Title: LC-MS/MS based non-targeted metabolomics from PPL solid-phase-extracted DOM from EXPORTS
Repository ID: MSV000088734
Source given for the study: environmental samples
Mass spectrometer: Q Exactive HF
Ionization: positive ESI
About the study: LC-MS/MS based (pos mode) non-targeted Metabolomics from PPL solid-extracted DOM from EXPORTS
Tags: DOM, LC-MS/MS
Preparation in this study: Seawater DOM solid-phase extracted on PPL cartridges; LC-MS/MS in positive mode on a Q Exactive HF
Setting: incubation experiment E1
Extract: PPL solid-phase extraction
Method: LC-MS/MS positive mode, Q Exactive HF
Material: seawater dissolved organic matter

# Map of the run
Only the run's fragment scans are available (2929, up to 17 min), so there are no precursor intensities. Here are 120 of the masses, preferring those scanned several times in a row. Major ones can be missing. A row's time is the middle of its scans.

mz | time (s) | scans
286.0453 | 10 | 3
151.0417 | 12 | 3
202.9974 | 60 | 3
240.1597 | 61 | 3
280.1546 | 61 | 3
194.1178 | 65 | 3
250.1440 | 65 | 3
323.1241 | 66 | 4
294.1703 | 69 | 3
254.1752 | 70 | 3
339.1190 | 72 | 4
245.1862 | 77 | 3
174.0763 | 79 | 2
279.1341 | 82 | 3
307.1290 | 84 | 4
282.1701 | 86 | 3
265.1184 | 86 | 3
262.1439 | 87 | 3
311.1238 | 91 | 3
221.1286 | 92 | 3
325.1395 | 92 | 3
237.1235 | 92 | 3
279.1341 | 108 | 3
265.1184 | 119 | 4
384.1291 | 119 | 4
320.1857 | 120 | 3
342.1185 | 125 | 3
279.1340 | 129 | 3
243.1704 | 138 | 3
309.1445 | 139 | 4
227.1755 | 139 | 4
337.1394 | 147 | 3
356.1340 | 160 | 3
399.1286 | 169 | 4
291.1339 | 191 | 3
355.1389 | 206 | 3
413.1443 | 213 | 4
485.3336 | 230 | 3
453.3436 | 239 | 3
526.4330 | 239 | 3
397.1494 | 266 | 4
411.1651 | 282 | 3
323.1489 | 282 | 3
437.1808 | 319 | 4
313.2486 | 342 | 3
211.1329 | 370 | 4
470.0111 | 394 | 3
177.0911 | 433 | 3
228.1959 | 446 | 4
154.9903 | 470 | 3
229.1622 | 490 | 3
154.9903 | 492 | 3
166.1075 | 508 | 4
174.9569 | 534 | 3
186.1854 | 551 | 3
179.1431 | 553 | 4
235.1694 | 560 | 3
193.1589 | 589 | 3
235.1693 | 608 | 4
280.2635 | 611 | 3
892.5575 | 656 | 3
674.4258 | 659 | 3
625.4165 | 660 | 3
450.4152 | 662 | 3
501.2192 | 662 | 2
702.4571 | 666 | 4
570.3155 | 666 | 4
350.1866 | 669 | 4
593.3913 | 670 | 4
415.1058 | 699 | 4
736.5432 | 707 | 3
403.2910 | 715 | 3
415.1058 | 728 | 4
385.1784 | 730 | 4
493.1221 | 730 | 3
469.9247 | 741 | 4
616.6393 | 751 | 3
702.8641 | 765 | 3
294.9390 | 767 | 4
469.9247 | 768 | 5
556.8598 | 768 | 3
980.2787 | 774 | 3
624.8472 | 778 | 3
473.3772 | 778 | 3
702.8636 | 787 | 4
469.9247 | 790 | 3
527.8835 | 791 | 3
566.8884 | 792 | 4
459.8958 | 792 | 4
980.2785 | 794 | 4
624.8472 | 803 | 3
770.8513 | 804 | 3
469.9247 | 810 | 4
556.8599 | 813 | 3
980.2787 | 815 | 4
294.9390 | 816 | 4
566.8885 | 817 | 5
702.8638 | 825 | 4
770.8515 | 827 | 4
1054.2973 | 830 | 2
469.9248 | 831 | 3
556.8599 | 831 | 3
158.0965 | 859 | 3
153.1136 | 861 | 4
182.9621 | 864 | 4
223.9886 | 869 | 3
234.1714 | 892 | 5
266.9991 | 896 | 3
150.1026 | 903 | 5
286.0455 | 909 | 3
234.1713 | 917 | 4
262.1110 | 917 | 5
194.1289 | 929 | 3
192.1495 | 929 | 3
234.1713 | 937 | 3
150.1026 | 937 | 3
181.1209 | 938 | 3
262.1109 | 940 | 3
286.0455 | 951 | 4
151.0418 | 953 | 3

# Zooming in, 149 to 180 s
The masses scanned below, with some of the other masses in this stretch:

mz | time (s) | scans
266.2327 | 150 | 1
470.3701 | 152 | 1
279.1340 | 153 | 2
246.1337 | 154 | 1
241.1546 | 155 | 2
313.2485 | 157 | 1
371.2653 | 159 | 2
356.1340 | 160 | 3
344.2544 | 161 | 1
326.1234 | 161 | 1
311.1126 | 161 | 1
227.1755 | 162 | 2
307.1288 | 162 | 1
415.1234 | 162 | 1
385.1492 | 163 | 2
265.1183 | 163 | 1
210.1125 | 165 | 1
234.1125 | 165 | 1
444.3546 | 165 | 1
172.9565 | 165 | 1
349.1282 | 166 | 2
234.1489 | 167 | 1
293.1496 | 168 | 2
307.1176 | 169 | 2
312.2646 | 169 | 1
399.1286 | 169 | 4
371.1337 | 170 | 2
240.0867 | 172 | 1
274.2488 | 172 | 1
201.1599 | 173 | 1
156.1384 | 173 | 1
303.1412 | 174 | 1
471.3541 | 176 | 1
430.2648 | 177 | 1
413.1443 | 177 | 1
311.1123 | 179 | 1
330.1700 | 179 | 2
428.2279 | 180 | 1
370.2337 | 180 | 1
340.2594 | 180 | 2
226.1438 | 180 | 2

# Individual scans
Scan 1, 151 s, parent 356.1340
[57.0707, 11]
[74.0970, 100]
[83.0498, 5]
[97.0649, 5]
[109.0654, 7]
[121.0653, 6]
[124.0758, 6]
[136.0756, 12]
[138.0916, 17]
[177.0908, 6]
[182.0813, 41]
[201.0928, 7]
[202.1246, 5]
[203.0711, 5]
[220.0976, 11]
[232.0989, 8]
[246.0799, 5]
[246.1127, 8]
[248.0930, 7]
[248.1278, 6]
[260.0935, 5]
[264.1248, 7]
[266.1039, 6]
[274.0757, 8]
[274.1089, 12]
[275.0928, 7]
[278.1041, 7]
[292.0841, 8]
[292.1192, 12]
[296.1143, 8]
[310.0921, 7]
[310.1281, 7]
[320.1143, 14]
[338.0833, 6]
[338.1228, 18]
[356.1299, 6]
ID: Ion C16H22NO8+, likely [M+H]+ of C16H21NO8; structure open. Confidence 0.84.
Annotated peaks: 320.1143 C16H18NO6+; 310.0921 C14H16NO7+; 296.1143 C14H18NO6+; 292.1192 C15H18NO5+; 275.0928 C15H15O5+; 274.1089 C15H16NO4+; 266.1039 C13H16NO5+; 248.0930 C13H14NO4+; 246.1127 C14H16NO3+; 220.0976 C12H14NO3+; 203.0711 C12H11O3+; 182.0813 C9H12NO3+; 177.0908 C11H13O2+; 138.0916 C8H12NO+; 136.0756 C8H10NO+; 124.0758 C7H10NO+; 121.0653 C8H9O+; 109.0654 C7H9O+; 97.0649 C6H9O+; 83.0498 C5H7O+; 74.0970 C4H12N+; 57.0707 C4H9+

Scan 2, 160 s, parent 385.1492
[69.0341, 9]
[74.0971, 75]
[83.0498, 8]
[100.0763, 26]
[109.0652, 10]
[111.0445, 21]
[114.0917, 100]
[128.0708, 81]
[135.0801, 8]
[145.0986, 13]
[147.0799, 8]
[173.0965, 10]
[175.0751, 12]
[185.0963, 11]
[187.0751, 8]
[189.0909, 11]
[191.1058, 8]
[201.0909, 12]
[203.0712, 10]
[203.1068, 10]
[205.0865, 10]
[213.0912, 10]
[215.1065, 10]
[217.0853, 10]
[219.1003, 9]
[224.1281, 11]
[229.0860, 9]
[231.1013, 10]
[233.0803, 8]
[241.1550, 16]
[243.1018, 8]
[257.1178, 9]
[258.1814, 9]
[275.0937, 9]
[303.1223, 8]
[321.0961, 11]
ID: Tentative composition C18H25O9+. Another ion of the same compound would help confirm this. Much of the strong signal is not assigned to this ion.

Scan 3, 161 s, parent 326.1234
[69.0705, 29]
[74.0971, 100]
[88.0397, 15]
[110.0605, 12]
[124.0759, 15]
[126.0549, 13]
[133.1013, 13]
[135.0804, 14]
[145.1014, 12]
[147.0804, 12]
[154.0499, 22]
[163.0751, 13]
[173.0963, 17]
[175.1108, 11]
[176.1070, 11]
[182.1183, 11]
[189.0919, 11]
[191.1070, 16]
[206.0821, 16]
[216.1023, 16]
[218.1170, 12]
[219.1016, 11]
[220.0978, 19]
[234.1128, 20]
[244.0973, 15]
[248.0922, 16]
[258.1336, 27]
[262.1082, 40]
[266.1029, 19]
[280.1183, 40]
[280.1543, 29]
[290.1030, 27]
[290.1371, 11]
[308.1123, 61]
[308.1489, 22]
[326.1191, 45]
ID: Ion C15H20NO7+, likely [M+H]+ of C15H19NO7; structure open. Confidence 0.81.
Annotated peaks: 290.1030 C15H16NO5+; 280.1183 C14H18NO5+; 266.1029 C13H16NO5+; 262.1082 C14H16NO4+; 248.0922 C13H14NO4+; 244.0973 C14H14NO3+; 234.1128 C13H16NO3+; 220.0978 C12H14NO3+; 219.1016 C13H15O3+; 216.1023 C13H14NO2+; 206.0821 C11H12NO3+; 191.1070 C12H15O2+; 189.0919 C12H13O2+; 182.1183 C10H16NO2+; 176.1070 C11H14NO+; 173.0963 C12H13O+; 163.0751 C10H11O2+; 154.0499 C7H8NO3+; 147.0804 C10H11O+; 145.1014 C11H13+; 135.0804 C9H11O+; 133.1013 C10H13+; 126.0549 C6H8NO2+; 124.0759 C7H10NO+; 110.0605 C6H8NO+; 88.0397 C3H6NO2+; 74.0971 C4H12N+; 69.0705 C5H9+

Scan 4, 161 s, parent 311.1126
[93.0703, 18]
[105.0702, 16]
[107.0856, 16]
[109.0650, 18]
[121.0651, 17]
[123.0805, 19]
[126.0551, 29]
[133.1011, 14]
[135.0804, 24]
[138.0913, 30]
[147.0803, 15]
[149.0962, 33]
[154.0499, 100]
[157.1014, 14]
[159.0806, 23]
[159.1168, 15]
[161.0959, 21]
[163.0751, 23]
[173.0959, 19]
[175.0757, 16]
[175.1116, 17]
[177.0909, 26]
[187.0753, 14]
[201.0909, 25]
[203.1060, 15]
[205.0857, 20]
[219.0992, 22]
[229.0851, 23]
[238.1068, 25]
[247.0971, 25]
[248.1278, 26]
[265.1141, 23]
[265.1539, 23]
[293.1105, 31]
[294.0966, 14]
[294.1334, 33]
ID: Ion C15H19O7+, likely [M+H]+ of C15H18O7; structure open. Confidence 0.81.
Annotated peaks: 247.0971 C14H15O4+; 205.0857 C12H13O3+; 201.0909 C13H13O2+; 187.0753 C12H11O2+; 177.0909 C11H13O2+; 175.1116 C12H15O+; 175.0757 C11H11O2+; 173.0959 C12H13O+; 163.0751 C10H11O2+; 161.0959 C11H13O+; 159.1168 C12H15+; 159.0806 C11H11O+; 157.1014 C12H13+; 149.0962 C10H13O+; 147.0803 C10H11O+; 135.0804 C9H11O+; 133.1011 C10H13+; 123.0805 C8H11O+; 121.0651 C8H9O+; 109.0650 C7H9O+; 107.0856 C8H11+; 105.0702 C8H9+; 93.0703 C7H9+

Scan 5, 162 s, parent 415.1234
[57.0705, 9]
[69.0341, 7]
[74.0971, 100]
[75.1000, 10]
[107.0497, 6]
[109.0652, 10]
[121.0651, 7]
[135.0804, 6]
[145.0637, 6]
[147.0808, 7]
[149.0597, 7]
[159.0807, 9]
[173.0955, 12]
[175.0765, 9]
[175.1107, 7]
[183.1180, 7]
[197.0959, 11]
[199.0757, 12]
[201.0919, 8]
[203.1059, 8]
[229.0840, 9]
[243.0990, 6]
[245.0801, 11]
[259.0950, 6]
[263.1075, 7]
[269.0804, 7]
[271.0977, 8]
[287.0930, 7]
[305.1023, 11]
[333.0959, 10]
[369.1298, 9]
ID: By mass alone: 135.0804 C9H11O+, 121.0651 C8H9O+, 109.0652 C7H9O+, 107.0497 C7H7O+, 74.0971 C4H12N+, 69.0341 C4H5O+, 57.0705 C4H9+. No confident formula. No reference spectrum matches.

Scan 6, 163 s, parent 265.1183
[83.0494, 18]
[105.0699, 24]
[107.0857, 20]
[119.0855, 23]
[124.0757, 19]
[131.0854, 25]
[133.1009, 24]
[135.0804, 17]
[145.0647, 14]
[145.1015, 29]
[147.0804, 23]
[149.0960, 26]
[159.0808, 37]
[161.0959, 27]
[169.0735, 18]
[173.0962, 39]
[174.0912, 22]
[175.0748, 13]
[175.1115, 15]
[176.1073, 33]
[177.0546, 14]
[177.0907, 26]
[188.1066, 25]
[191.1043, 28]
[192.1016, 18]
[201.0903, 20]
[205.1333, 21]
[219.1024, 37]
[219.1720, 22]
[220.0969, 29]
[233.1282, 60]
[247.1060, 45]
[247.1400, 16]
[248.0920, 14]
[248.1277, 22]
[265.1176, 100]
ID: Tentative composition C13H17N2O4+. Confidence 0.82.
Annotated peaks: 265.1176 C13H17N2O4+ precursor; 248.0920 C13H14NO4+; 220.0969 C12H14NO3+; 192.1016 C11H14NO2+; 188.1066 C12H14NO+; 177.0907 C11H13O2+; 177.0546 C10H9O3+; 176.1073 C11H14NO+; 175.1115 C12H15O+; 175.0748 C11H11O2+; 174.0912 C11H12NO+; 173.0962 C12H13O+; 169.0735 C8H11NO3+•; 161.0959 C11H13O+; 159.0808 C11H11O+; 149.0960 C10H13O+; 147.0804 C10H11O+; 145.1015 C11H13+; 145.0647 C10H9O+; 135.0804 C9H11O+; 133.1009 C10H13+; 131.0854 C10H11+; 124.0757 C7H10NO+; 119.0855 C9H11+; 107.0857 C8H11+; 105.0699 C8H9+; 83.0494 C5H7O+

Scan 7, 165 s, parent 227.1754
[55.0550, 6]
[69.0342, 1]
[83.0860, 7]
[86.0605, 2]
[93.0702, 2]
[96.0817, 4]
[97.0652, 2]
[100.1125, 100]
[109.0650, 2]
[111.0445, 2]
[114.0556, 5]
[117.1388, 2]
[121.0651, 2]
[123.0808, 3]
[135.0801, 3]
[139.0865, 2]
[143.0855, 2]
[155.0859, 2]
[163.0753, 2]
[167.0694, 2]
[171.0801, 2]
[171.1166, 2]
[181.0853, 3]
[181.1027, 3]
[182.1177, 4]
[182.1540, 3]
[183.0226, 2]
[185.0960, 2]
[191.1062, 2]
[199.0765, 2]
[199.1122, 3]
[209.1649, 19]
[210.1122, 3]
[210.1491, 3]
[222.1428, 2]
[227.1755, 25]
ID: Ion C12H23N2O2+, likely [M+H]+ of C12H22N2O2; structure open. Confidence 0.78.
Annotated peaks: 227.1755 C12H23N2O2+ precursor; 209.1649 C12H21N2O+; 114.0556 C5H8NO2+; 100.1125 C6H14N+; 96.0817 C6H10N+; 83.0860 C6H11+; 55.0550 C4H7+

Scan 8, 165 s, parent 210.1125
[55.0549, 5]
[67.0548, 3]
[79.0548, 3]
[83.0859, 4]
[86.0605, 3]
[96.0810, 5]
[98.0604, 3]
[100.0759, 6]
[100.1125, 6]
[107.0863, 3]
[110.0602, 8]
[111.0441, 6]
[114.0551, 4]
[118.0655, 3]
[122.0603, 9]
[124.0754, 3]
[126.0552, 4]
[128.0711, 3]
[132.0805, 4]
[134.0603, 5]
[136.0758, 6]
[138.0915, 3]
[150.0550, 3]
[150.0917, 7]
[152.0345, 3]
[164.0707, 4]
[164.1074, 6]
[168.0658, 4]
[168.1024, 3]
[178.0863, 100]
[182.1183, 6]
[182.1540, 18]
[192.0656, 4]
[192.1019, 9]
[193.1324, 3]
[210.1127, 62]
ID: Composition C11H16NO3+; not identified further. Confidence 1.00.
Annotated peaks: 210.1127 C11H16NO3+ precursor; 192.1019 C11H14NO2+; 182.1183 C10H16NO2+; 178.0863 C10H12NO2+; 164.1074 C10H14NO+; 164.0707 C9H10NO2+; 150.0917 C9H12NO+; 136.0758 C8H10NO+; 134.0603 C8H8NO+; 122.0603 C7H8NO+; 114.0551 C5H8NO2+; 111.0441 C6H7O2+; 110.0602 C6H8NO+; 100.0759 C5H10NO+; 96.0810 C6H10N+; 83.0859 C6H11+; 55.0549 C4H7+

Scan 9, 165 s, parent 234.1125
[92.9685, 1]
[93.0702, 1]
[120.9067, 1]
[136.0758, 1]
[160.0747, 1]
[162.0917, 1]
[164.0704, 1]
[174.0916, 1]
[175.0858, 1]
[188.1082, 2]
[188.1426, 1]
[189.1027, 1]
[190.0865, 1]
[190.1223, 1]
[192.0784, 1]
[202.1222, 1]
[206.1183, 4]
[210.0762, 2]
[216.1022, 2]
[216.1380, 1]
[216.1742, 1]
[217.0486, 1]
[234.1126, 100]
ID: Composition C13H16NO3+; not identified further. Confidence 0.99.
Annotated peaks: 234.1126 C13H16NO3+ precursor; 216.1022 C13H14NO2+; 206.1183 C12H16NO2+; 192.0784 C11H12O3+•; 190.1223 C12H16NO+; 190.0865 C11H12NO2+; 188.1082 C12H14NO+; 174.0916 C11H12NO+; 164.0704 C9H10NO2+; 162.0917 C10H12NO+; 136.0758 C8H10NO+; 93.0702 C7H9+

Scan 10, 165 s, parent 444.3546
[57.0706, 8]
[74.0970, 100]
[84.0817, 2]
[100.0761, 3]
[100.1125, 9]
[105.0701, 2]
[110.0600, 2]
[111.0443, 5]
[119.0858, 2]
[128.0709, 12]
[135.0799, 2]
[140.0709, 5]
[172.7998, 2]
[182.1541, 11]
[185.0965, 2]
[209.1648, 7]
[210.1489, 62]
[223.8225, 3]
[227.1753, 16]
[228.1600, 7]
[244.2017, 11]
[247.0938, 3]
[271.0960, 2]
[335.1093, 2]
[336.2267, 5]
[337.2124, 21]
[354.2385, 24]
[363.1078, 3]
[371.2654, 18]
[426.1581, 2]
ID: By mass alone: 128.0709 C6H10NO2+, 111.0443 C6H7O2+, 100.1125 C6H14N+, 74.0970 C4H12N+. No confident formula. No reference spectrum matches.

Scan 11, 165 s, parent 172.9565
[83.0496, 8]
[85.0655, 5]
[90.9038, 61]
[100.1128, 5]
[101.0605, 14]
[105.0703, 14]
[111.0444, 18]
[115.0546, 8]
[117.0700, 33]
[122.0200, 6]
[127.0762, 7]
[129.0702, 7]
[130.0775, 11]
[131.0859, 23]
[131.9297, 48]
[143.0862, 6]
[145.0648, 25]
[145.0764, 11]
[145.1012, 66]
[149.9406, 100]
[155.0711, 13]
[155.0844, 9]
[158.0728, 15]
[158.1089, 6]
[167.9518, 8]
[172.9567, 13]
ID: Reads as inorganic or metal-containing ion. Confidence 0.80.

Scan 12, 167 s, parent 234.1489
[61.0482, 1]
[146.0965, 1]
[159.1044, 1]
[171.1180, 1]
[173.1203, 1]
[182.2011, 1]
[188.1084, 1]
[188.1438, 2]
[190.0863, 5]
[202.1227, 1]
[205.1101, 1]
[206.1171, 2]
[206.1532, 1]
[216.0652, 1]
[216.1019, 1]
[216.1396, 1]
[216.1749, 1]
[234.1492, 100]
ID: Composition C14H20NO2+; not identified further. Confidence 0.99.
Annotated peaks: 234.1492 C14H20NO2+ precursor; 216.1396 C14H18NO+; 205.1101 C12H15NO2+•; 202.1227 C13H16NO+; 190.0863 C11H12NO2+; 188.1438 C13H18N+; 188.1084 C12H14NO+; 173.1203 C12H15N+•; 171.1180 C13H15+; 159.1044 C11H13N+•; 146.0965 C10H12N+

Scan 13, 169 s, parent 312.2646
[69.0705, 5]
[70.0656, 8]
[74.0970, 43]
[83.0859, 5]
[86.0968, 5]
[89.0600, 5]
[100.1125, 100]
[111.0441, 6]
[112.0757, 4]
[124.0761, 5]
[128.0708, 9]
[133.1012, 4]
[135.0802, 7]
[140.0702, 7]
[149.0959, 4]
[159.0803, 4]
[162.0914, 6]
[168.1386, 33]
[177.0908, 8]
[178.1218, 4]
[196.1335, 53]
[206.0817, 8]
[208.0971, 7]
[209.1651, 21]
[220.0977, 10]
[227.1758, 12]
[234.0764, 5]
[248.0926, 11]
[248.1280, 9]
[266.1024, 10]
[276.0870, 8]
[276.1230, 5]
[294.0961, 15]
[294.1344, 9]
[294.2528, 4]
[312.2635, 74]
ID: Candidate ion formulas, none certain: C17H34N3O2+ 0.88. The first would be C17H33N3O2 as [M+H]+. Assuming C17H34N3O2+: assigned ions: 227.1758 C12H23N2O2+, 209.1651 C12H21N2O+, 196.1335 C11H18NO2+, 168.1386 C10H18NO+, 162.0914 C10H12NO+, 159.0803 C11H11O+, 149.0959 C10H13O+, 140.0702 C7H10NO2+, 135.0802 C9H11O+, 133.1012 C10H13+, 128.0708 C6H10NO2+, 124.0761 C7H10NO+, 112.0757 C6H10NO+, 111.0441 C6H7O2+, 100.1125 C6H14N+, 86.0968 C5H12N+, 83.0859 C6H11+, 74.0970 C4H12N+, 70.0656 C4H8N+, 69.0705 C5H9+. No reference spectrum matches.

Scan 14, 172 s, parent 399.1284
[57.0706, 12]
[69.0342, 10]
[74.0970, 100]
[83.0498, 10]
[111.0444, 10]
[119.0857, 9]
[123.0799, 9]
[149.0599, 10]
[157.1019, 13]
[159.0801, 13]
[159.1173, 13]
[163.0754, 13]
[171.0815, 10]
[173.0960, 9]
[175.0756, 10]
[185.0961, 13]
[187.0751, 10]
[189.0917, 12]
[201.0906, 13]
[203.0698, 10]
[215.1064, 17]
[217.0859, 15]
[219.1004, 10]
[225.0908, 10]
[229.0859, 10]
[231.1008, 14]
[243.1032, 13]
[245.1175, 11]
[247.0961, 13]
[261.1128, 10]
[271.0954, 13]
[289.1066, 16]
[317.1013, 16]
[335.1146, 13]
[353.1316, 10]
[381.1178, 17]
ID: Ion C18H23O10+, likely [M+H]+ of C18H22O10; structure open.

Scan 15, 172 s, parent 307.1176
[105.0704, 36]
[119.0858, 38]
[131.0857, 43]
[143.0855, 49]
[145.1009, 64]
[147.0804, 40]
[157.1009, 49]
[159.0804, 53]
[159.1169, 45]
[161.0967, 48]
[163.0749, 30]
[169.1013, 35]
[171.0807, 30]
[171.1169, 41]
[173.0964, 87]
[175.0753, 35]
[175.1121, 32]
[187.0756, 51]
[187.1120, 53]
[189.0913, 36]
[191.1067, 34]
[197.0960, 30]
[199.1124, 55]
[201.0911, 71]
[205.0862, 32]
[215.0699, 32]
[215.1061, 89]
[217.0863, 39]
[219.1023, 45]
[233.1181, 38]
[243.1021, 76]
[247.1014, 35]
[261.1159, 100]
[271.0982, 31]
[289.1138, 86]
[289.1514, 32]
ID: Mass differences fit CH2O2 + H2O to 243.1021, C2H2O3 to 233.1181, C5H8O4 to 175.0753, C6H8O6 to 131.0857. By mass alone: 171.1169 C13H15+, 169.1013 C13H13+, 159.1169 C12H15+, 159.0804 C11H11O+, 147.0804 C10H11O+, 143.0855 C11H11+, 131.0857 C10H11+, 119.0858 C9H11+, 105.0704 C8H9+. No confident formula. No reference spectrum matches.

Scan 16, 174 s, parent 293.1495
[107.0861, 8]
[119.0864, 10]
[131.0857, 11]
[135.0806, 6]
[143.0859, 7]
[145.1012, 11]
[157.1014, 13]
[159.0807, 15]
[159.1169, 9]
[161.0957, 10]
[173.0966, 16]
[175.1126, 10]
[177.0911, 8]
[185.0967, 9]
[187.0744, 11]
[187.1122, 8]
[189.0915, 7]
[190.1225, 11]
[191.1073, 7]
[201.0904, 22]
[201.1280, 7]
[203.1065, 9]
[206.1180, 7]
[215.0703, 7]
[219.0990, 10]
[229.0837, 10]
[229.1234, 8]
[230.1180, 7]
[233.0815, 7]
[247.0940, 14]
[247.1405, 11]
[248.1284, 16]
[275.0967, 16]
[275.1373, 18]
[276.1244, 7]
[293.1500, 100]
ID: Composition C15H21N2O4+; not identified further. A better scan would help confirm this. Confidence 0.96.
Annotated peaks: 293.1500 C15H21N2O4+ precursor; 276.1244 C15H18NO4+; 248.1284 C14H18NO3+; 233.0815 C13H13O4+; 230.1180 C14H16NO2+; 215.0703 C13H11O3+; 206.1180 C12H16NO2+; 203.1065 C13H15O2+; 201.1280 C14H17O+; 191.1073 C12H15O2+; 190.1225 C12H16NO+; 189.0915 C12H13O2+; 187.1122 C13H15O+; 185.0967 C13H13O+; 177.0911 C11H13O2+; 175.1126 C12H15O+; 173.0966 C12H13O+; 161.0957 C11H13O+; 159.1169 C12H15+; 159.0807 C11H11O+; 157.1014 C12H13+; 145.1012 C11H13+; 143.0859 C11H11+; 135.0806 C9H11O+; 131.0857 C10H11+; 119.0864 C9H11+; 107.0861 C8H11+
Possible structures for C15H20N2O4 [M+H]+ (probability): 0.15 Bripiodionen, CC(C)C1OC(=C2C(=O)C(CC(N)=O)N=C2O)C=CC1C; 0.11 Epiderstatin, CC1CC(C)C(O)=NC1=CC(=O)CC1CC(=O)N=C(O)C1; 0.03 CC1CC(C)C(O)=C(C(=N)CC2CC(=O)NC(=O)C2)C1=O; 0.71 other

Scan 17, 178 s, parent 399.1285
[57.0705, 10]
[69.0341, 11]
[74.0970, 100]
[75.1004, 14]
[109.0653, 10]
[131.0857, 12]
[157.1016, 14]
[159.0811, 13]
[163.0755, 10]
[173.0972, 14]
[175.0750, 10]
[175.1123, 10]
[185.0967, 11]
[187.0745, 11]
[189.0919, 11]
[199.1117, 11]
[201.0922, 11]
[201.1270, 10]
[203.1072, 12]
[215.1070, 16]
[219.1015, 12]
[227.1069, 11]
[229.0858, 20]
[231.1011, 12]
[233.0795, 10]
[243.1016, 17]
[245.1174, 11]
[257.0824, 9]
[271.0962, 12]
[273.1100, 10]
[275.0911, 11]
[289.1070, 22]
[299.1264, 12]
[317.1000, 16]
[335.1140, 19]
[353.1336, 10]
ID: Tentative composition C18H23O10+. A better scan would help confirm this. Confidence 0.77.
Annotated peaks: 335.1140 C17H19O7+; 289.1070 C16H17O5+; 271.0962 C16H15O4+; 257.0824 C15H13O4+; 245.1174 C15H17O3+; 243.1016 C15H15O3+; 229.0858 C14H13O3+; 227.1069 C15H15O2+; 219.1015 C13H15O3+; 215.1070 C14H15O2+; 203.1072 C13H15O2+; 201.1270 C14H17O+; 201.0922 C13H13O2+; 199.1117 C14H15O+; 189.0919 C12H13O2+; 185.0967 C13H13O+; 175.1123 C12H15O+; 175.0750 C11H11O2+; 173.0972 C12H13O+; 163.0755 C10H11O2+; 159.0811 C11H11O+; 157.1016 C12H13+; 131.0857 C10H11+; 109.0653 C7H9O+; 69.0341 C4H5O+; 57.0705 C4H9+

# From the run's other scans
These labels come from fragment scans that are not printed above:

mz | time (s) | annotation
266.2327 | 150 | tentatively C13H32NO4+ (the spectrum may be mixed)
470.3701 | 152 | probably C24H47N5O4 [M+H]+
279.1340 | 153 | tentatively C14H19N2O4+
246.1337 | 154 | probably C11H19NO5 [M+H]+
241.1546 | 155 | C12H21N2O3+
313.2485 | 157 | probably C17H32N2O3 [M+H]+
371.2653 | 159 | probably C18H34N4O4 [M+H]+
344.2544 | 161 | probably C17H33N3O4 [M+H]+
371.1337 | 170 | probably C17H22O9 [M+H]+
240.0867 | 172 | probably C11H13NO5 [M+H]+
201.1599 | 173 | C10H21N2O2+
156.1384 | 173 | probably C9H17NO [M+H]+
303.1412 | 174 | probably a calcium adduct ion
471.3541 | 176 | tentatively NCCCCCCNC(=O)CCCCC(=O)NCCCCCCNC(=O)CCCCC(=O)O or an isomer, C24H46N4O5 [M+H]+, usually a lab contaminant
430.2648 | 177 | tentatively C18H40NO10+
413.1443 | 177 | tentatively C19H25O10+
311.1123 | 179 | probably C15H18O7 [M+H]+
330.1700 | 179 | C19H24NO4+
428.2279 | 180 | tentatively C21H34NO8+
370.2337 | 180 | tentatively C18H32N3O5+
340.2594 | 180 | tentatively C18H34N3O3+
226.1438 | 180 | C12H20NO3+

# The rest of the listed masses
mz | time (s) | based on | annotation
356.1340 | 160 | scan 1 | probably C16H21NO8 [M+H]+
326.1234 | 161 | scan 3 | probably C15H19NO7 [M+H]+
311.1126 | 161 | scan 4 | probably C15H18O7 [M+H]+
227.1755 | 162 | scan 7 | probably C12H22N2O2 [M+H]+
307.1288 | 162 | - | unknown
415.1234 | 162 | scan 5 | unknown
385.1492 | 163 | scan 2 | tentatively C18H25O9+ (the spectrum may be mixed)
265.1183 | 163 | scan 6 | tentatively C13H17N2O4+
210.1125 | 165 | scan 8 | C11H16NO3+
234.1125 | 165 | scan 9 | C13H16NO3+
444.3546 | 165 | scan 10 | unknown
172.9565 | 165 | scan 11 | probably an inorganic or metal-containing ion
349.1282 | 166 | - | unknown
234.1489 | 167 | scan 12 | C14H20NO2+
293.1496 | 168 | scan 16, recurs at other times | probably C15H21N2O4+ (perhaps background, or a peak's tail)
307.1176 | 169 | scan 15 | unknown
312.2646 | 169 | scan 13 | unknown
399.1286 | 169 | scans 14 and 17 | probably C18H22O10 [M+H]+
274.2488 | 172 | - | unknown